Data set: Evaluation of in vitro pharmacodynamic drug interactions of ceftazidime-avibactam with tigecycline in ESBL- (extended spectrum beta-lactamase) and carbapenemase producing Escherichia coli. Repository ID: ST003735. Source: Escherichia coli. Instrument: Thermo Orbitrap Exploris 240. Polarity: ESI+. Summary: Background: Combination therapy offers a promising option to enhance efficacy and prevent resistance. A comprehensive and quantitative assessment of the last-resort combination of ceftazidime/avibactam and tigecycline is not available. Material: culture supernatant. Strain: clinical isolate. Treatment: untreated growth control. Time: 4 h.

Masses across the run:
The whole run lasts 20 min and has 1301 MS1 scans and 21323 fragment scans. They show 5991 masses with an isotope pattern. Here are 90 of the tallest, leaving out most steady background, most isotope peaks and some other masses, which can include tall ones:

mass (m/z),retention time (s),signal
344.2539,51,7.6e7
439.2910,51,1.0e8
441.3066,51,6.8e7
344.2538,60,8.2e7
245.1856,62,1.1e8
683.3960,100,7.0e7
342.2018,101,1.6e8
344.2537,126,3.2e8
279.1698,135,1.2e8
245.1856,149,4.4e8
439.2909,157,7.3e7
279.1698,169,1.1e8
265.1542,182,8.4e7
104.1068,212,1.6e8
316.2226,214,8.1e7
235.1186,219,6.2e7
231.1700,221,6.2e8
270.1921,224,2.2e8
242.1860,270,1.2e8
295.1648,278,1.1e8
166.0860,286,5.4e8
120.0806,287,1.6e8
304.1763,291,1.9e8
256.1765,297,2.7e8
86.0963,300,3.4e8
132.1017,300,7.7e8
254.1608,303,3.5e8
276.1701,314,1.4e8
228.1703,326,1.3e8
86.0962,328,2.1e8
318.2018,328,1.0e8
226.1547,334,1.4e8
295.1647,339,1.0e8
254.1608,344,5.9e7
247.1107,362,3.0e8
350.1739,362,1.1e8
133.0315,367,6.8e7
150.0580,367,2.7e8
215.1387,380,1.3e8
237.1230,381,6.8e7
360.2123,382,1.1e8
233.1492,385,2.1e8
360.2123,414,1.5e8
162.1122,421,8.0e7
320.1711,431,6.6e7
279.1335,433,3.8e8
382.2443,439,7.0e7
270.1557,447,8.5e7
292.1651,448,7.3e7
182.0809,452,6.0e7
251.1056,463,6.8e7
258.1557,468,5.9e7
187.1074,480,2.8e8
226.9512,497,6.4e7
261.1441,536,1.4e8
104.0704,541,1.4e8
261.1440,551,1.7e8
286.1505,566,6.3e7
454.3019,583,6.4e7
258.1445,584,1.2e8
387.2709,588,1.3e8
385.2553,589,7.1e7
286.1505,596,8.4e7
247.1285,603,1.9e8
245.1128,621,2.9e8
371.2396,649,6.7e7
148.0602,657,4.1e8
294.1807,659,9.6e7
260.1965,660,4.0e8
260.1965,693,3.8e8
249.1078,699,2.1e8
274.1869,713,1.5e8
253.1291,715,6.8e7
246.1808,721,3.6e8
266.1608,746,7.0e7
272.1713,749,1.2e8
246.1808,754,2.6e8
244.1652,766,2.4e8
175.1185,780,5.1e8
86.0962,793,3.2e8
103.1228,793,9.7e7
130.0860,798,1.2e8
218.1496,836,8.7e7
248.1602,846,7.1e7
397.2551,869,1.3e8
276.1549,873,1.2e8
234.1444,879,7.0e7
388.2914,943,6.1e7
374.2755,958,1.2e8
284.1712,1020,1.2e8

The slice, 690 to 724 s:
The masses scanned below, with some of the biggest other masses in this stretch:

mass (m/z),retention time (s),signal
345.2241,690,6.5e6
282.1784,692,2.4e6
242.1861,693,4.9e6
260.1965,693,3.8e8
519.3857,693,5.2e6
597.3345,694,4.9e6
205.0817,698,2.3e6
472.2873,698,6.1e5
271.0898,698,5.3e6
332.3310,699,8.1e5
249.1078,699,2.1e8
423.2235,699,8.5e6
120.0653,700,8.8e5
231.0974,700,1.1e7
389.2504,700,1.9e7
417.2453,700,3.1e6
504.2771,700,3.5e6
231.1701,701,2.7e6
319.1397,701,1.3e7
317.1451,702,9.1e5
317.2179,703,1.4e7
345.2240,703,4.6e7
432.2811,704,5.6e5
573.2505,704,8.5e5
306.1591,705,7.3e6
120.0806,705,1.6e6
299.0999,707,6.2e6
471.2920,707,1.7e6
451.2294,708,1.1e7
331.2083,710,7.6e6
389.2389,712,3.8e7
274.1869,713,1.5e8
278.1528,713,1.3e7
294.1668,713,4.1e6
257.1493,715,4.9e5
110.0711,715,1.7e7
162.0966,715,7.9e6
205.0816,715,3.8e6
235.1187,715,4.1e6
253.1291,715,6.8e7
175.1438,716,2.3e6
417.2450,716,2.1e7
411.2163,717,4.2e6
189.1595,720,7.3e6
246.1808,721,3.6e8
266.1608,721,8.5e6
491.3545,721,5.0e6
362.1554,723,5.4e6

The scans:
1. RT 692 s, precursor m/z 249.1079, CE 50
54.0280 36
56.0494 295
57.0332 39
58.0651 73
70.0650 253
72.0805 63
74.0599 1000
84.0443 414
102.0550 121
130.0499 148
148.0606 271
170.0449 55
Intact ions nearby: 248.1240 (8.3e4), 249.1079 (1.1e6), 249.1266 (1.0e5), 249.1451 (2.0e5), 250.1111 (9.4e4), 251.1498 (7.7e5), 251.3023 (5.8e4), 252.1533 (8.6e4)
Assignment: [M+H]+ of C9H16N2O6; a weak lead is Thr-Glu, CC(O)C(N)C(=O)NC(CCC(=O)O)C(=O)O or something close to it. (p = 0.51).
Structure candidates for C9H16N2O6 [M+H]+, most likely first: 0.42 Thr-Glu, CC(O)C(N)C(=O)NC(CCC(=O)O)C(=O)O | 0.58 something else
Peak assignments: 56.0494: C3H6N+ | 58.0651: C3H8N+ | 70.0650: C4H8N+ | 72.0805: C4H10N+ | 74.0599: C3H8NO+ | 84.0443: C4H6NO+ | 102.0550: C4H8NO2+ | 130.0499: C5H8NO3+ | 148.0606: C5H10NO4+ | 170.0449: C7H8NO4+

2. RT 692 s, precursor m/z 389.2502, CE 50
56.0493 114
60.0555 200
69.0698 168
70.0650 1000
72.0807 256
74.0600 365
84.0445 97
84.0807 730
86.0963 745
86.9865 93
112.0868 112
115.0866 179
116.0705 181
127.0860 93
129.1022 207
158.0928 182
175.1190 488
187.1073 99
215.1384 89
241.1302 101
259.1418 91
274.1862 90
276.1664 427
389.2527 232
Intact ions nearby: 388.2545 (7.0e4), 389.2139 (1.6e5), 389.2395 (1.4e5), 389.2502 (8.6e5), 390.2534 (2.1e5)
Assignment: [M+H]+ of C16H32N6O5; a weak lead is Ile-Thr-Arg, CCC(C)C(N)C(=O)NC(C(=O)NC(CCCN=C(N)N)C(=O)O)C(C)O or something close to it. (p = 0.52).
Structure candidates for C16H32N6O5 [M+H]+, most likely first: 0.33 Ile-Thr-Arg, CCC(C)C(N)C(=O)NC(C(=O)NC(CCCN=C(N)N)C(=O)O)C(C)O | 0.03 leucylthreonylarginine, CC(C)CC(N)C(=O)NC(C(=O)NC(CCCN=C(N)N)C(=O)O)C(C)O | 0.64 something else
Peak assignments: 56.0493: C3H6N+ | 69.0698: C5H9+ | 70.0650: C4H8N+ | 72.0807: C4H10N+ | 74.0600: C3H8NO+ | 84.0445: C4H6NO+ | 84.0807: C5H10N+ | 86.0963: C5H12N+ | 112.0868: C5H10N3+ | 115.0866: C5H11N2O+ | 116.0705: C5H10NO2+ | 127.0860: C6H11N2O+ | 129.1022: C6H13N2O+ | 158.0928: C6H12N3O2+ | 175.1190: C6H15N4O2+ | 187.1073: C8H15N2O3+ | 215.1384: C10H19N2O3+ | 241.1302: C12H19NO4+• | 274.1862: C11H24N5O3+ | 276.1664: C10H22N5O4+ | 389.2527: precursor

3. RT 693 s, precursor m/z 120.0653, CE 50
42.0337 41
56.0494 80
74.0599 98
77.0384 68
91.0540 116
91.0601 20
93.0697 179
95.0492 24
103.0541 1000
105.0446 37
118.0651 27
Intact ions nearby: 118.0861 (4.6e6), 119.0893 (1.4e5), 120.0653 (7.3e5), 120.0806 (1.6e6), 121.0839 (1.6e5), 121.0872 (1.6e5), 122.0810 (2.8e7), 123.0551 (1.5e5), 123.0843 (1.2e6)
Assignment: Ion formula C4H10NO3+; adduct and structure open. The spectrum may be mixed.

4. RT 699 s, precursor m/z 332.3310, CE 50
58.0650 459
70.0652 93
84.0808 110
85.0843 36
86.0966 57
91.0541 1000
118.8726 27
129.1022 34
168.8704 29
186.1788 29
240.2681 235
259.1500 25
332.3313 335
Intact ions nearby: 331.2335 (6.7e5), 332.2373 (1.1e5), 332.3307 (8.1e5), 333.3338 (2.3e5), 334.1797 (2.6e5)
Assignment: Ion formula C23H42N+; adduct and structure open. (p = 1.00). Likely class: Benzene and substituted derivatives.
Peak assignments: 58.0650: C3H8N+ | 70.0652: C4H8N+ | 84.0808: C5H10N+ | 86.0966: C5H12N+ | 91.0541: C7H7+ | 240.2681: C16H34N+ (C7H8 lost) | 332.3313: precursor

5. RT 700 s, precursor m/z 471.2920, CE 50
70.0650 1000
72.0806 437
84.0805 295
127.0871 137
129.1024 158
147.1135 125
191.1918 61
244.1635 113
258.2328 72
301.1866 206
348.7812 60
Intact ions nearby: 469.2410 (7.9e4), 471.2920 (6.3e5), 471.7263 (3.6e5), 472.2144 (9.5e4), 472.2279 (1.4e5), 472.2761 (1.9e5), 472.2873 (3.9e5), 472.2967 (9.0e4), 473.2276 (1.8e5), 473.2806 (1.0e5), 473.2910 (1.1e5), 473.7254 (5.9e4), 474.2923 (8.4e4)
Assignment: Likely formula C21H38N6O6 ([M+H]+, ion C21H39N6O6+). (p = 0.98).
Structure candidates for C21H38N6O6 [M+H]+, most likely first: 0.20 CC(NC(=O)C(N)C(C)C)C(=O)NCC(=O)N1CCCC1C(=O)NC(CCCCN)C(=O)O (in silico) | 0.80 something else
Peak assignments: 70.0650: C4H8N+ | 72.0806: C4H10N+ | 84.0805: C5H10N+ | 127.0871: C6H11N2O+ | 129.1024: C6H13N2O+ | 147.1135: C6H15N2O2+ | 301.1866: C13H25N4O4+

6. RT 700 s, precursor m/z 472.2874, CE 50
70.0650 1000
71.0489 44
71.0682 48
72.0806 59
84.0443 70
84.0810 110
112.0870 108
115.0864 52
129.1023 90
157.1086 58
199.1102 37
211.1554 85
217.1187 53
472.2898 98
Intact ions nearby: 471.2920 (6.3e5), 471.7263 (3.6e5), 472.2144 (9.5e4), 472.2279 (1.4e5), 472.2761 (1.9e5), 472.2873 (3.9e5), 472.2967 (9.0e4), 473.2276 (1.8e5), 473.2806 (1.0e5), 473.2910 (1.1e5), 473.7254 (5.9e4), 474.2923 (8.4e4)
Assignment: Ion formula C20H38N7O6+; adduct and structure open. (p = 0.91).
Peak assignments: 70.0650: C4H8N+ | 71.0489: C4H7O+ | 72.0806: C4H10N+ | 84.0443: C4H6NO+ | 84.0810: C5H10N+ | 112.0870: C5H10N3+ | 115.0864: C5H11N2O+ | 129.1023: C6H13N2O+ | 157.1086: C6H13N4O+ | 211.1554: C10H19N4O+ | 472.2898: precursor

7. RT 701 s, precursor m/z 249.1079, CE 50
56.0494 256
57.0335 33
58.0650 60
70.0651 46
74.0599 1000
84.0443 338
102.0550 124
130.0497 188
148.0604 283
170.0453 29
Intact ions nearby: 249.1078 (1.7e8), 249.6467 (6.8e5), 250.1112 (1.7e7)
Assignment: Ion formula C9H17N2O6+; adduct and structure open. (p = 1.00). Likely class: Carboxylic acids and derivatives.
Peak assignments: 56.0494: C3H6N+ | 58.0650: C3H8N+ | 70.0651: C4H8N+ | 74.0599: C3H8NO+ | 84.0443: C4H6NO+ | 102.0550: C4H8NO2+ | 130.0497: C5H8NO3+ | 148.0604: C5H10NO4+

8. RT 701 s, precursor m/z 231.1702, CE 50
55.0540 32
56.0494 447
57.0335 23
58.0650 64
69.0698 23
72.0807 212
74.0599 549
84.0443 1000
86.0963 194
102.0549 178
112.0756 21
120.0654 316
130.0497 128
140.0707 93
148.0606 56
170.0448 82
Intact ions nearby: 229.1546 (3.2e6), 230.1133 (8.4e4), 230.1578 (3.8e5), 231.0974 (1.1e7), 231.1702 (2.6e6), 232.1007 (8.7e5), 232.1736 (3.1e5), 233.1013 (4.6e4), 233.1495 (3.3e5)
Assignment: Likely formula C11H22N2O3 ([M+H]+, ion C11H23N2O3+). (p = 0.93).
Peak assignments: 56.0494: C3H6N+ | 58.0650: C3H8N+ | 72.0807: C4H10N+ | 74.0599: C3H8NO+ | 84.0443: C4H6NO+ | 86.0963: C5H12N+ | 102.0549: C4H8NO2+ | 120.0654: C4H10NO3+ | 130.0497: C5H8NO3+

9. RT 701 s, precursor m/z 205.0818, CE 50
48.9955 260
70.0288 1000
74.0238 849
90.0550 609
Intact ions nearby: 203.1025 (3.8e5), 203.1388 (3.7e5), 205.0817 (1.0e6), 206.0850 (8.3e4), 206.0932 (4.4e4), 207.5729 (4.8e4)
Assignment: Likely formula C7H12N2O5 ([M+H]+, ion C7H13N2O5+). (p = 0.99).
Structure candidates for C7H12N2O5 [M+H]+, most likely first: 0.07 aspartylalanine, CC(NC(=O)C(N)CC(=O)O)C(=O)O | 0.05 beta-aspartyl-alanine, CC(NC(=O)CC(N)C(=O)O)C(=O)O | 0.88 something else
Peak assignments: 70.0288: C3H4NO+ | 74.0238: C2H4NO2+ | 90.0550: C3H8NO2+

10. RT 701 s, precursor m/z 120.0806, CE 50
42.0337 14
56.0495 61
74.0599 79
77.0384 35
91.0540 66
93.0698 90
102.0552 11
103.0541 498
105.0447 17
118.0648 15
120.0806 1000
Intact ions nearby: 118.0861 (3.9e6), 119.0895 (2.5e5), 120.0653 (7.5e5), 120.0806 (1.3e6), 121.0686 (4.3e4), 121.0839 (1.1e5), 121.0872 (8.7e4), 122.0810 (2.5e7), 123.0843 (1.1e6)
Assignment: Ion formula C8H10N+; adduct and structure open. Possibly formed in the source. (p = 1.00).
Peak assignments: 56.0495: C3H6N+ (C5H4 lost) | 77.0384: C6H5+ (C2H5N lost) | 91.0540: C7H7+ (CH3N lost) | 93.0698: C7H9+ (HCN lost) | 103.0541: C8H7+ (NH3 lost) | 120.0806: precursor

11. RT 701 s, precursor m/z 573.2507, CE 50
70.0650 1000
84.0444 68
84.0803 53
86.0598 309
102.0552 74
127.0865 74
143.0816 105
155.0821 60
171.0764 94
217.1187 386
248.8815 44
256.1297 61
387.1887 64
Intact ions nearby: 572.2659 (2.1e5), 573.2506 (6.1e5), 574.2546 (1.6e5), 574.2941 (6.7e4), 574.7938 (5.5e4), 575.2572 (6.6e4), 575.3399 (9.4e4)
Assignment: Likely formula C23H36N6O11 ([M+H]+, ion C23H37N6O11+). (p = 0.98).
Peak assignments: 70.0650: C4H8N+ | 84.0444: C4H6NO+ | 84.0803: C5H10N+ | 86.0598: C4H8NO+ | 102.0552: C4H8NO2+ | 127.0865: C6H11N2O+ | 143.0816: C6H11N2O2+ | 155.0821: C7H11N2O2+ | 171.0764: C7H11N2O3+ | 256.1297: C11H18N3O4+

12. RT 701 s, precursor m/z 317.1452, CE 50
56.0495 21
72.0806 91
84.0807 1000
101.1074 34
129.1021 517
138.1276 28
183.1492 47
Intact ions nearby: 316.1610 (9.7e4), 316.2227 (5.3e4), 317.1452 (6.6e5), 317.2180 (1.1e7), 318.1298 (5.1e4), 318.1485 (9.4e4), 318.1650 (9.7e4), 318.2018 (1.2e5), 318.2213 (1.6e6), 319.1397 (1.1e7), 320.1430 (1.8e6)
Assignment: Ion formula C12H21N4O6+; adduct and structure open. This ion alone may not settle the call. (p = 0.93).
Peak assignments: 72.0806: C4H10N+ | 84.0807: C5H10N+ | 129.1021: C6H13N2O+ | 183.1492: C10H19N2O+

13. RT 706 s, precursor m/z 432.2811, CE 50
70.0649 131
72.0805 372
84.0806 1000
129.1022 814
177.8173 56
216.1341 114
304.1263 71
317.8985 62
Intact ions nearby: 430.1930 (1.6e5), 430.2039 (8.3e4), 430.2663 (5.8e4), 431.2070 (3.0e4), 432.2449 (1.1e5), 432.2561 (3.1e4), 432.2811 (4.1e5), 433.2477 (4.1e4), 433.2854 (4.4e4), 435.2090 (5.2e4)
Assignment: Likely formula C19H37N5O6 ([M+H]+, ion C19H38N5O6+). (p = 0.97).
Peak assignments: 70.0649: C4H8N+ | 72.0805: C4H10N+ | 84.0806: C5H10N+ | 129.1022: C6H13N2O+ | 216.1341: C9H18N3O3+

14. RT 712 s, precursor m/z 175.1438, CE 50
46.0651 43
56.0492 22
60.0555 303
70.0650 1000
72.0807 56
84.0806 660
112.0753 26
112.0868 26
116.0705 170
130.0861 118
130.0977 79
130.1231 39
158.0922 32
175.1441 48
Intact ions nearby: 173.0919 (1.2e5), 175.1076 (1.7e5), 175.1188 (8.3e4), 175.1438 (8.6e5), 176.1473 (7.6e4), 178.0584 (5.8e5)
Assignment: Ion formula C8H19N2O2+; adduct and structure open. (p = 1.00).
Peak assignments: 46.0651: C2H8N+ | 70.0650: C4H8N+ | 72.0807: C4H10N+ | 84.0806: C5H10N+ (C3H9NO2 lost) | 116.0705: C5H10NO2+ (C3H9N lost) | 130.0861: C6H12NO2+ (C2H7N lost) | 175.1441: precursor

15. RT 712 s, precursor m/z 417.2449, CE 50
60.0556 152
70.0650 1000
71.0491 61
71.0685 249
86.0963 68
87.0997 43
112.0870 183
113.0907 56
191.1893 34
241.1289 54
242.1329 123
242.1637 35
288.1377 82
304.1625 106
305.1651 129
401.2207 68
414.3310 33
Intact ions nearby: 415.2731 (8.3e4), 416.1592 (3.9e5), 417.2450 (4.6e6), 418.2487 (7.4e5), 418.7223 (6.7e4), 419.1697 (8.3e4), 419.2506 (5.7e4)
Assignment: Likely formula C17H32N6O6 ([M+H]+, ion C17H33N6O6+). (p = 0.95).
Peak assignments: 70.0650: C4H8N+ | 71.0491: C4H7O+ | 86.0963: C5H12N+ | 112.0870: C5H10N3+ | 241.1289: C10H17N4O3+

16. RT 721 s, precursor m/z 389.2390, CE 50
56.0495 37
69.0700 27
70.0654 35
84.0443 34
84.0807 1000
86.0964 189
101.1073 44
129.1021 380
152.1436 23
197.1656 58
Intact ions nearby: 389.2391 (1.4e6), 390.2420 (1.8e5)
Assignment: [M+H]+ of C17H32N4O6; a weak lead is Lys-Ile-Glu, CCC(C)C(NC(=O)C(N)CCCCN)C(=O)NC(CCC(=O)O)C(=O)O or something close to it. (p = 0.51). Likely class: Polypeptides.
Structure candidates for C17H32N4O6 [M+H]+, most likely first: 0.30 Lys-Ile-Glu, CCC(C)C(NC(=O)C(N)CCCCN)C(=O)NC(CCC(=O)O)C(=O)O | 0.11 Lys-Leu-Glu, CC(C)CC(NC(=O)C(N)CCCCN)C(=O)NC(CCC(=O)O)C(=O)O | 0.59 something else
Peak assignments: 84.0807: C5H10N+ | 86.0964: C5H12N+ | 101.1073: C5H13N2+ | 129.1021: C6H13N2O+ | 197.1656: C11H21N2O+

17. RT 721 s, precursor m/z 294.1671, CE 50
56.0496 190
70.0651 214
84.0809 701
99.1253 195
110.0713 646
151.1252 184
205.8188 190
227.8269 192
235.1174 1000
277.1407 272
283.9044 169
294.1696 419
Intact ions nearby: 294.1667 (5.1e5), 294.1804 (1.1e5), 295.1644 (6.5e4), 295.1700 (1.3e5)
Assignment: Likely formula C12H19N7O2 ([M+H]+, ion C12H20N7O2+). This scan alone may not settle the call. (p = 0.90).
Peak assignments: 56.0496: C3H6N+ | 70.0651: C4H8N+ | 84.0809: C5H10N+ | 110.0713: C5H8N3+ | 235.1174: C9H13N7O+• | 277.1407: C12H17N6O2+ (NH3 lost) | 294.1696: precursor

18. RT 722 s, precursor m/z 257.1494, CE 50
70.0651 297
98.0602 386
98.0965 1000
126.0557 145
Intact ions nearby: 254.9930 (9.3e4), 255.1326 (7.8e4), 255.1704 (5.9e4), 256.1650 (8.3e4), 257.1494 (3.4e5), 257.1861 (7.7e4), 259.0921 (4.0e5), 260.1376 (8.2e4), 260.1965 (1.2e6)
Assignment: Likely formula C12H20N2O4 ([M+H]+, ion C12H21N2O4+). (p = 0.89).
Peak assignments: 70.0651: C4H8N+ | 98.0602: C5H8NO+ | 98.0965: C6H12N+ | 126.0557: C6H8NO2+

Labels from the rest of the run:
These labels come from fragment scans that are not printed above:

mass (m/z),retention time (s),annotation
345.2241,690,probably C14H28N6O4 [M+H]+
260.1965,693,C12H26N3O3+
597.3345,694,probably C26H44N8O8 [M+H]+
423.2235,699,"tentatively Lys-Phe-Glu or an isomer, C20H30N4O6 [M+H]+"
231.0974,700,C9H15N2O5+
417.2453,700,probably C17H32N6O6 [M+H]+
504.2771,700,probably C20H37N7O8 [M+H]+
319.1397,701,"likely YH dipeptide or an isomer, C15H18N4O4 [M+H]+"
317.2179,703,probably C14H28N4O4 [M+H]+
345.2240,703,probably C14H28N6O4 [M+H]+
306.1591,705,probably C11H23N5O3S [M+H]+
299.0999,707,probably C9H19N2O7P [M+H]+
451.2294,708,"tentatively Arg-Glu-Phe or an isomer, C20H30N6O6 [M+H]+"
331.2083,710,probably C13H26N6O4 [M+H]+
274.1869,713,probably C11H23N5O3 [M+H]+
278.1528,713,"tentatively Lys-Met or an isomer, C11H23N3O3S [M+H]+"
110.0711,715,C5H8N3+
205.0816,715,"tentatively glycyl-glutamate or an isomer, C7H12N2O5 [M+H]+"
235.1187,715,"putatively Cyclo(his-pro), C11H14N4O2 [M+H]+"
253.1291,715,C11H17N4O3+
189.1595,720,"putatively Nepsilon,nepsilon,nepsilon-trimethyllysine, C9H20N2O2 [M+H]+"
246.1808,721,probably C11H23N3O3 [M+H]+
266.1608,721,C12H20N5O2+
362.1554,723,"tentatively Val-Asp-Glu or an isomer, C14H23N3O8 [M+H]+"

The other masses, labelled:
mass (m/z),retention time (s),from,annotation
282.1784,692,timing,probably [M+Na]+ of the molecule that gives 260.1965 (C12H25N3O3)
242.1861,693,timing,probably [M+H-H2O]+ of the molecule that gives 260.1965 (C12H25N3O3)
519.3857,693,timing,probably [2M+H]+ of the molecule that gives 260.1965 (C12H25N3O3)
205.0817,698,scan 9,probably C7H12N2O5 [M+H]+
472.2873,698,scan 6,C20H38N7O6+
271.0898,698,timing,probably [M+Na]+ of the molecule that gives 249.1078 (tentatively Thr-Glu or an isomer)
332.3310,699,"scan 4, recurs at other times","C23H42N+ (perhaps background, or a peak's tail)"
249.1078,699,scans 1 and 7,"tentatively Thr-Glu or an isomer, C9H16N2O6 [M+H]+"
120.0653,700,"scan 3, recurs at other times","probably C4H10NO3+ (the spectrum may be mixed) (perhaps background, or a peak's tail)"
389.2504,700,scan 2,"tentatively Ile-Thr-Arg or an isomer, C16H32N6O5 [M+H]+"
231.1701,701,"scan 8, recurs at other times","probably C11H22N2O3 [M+H]+ (perhaps background, or a peak's tail)"
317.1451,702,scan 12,probably C12H21N4O6+
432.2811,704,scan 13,probably C19H37N5O6 [M+H]+
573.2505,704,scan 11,probably C23H36N6O11 [M+H]+
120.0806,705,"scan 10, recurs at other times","C8H10N+ (perhaps background, or a peak's tail)"
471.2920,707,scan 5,probably C21H38N6O6 [M+H]+
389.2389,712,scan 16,"tentatively Lys-Ile-Glu or an isomer, C17H32N4O6 [M+H]+"
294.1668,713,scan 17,probably C12H19N7O2 [M+H]+
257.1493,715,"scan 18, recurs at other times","probably C12H20N2O4 [M+H]+ (perhaps background, or a peak's tail)"
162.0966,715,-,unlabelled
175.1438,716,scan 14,C8H19N2O2+
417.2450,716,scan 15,probably C17H32N6O6 [M+H]+
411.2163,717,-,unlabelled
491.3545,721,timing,probably [2M+H]+ of the molecule that gives 246.1808 (C11H23N3O3)

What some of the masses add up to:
- At 693 s, 4 masses probably come from one molecule, C12H25N3O3: 260.1965 [M+H]+, 282.1784 [M+Na]+, 242.1861 [M+H-H2O]+ and 519.3857 [2M+H]+.
- At 699 s, 2 masses probably come from one molecule, tentatively Thr-Glu or an isomer (C9H16N2O6): 249.1078 [M+H]+ and 271.0898 [M+Na]+.
- At 721 s, 2 masses probably come from one molecule, C11H23N3O3: 246.1808 [M+H]+ and 491.3545 [2M+H]+.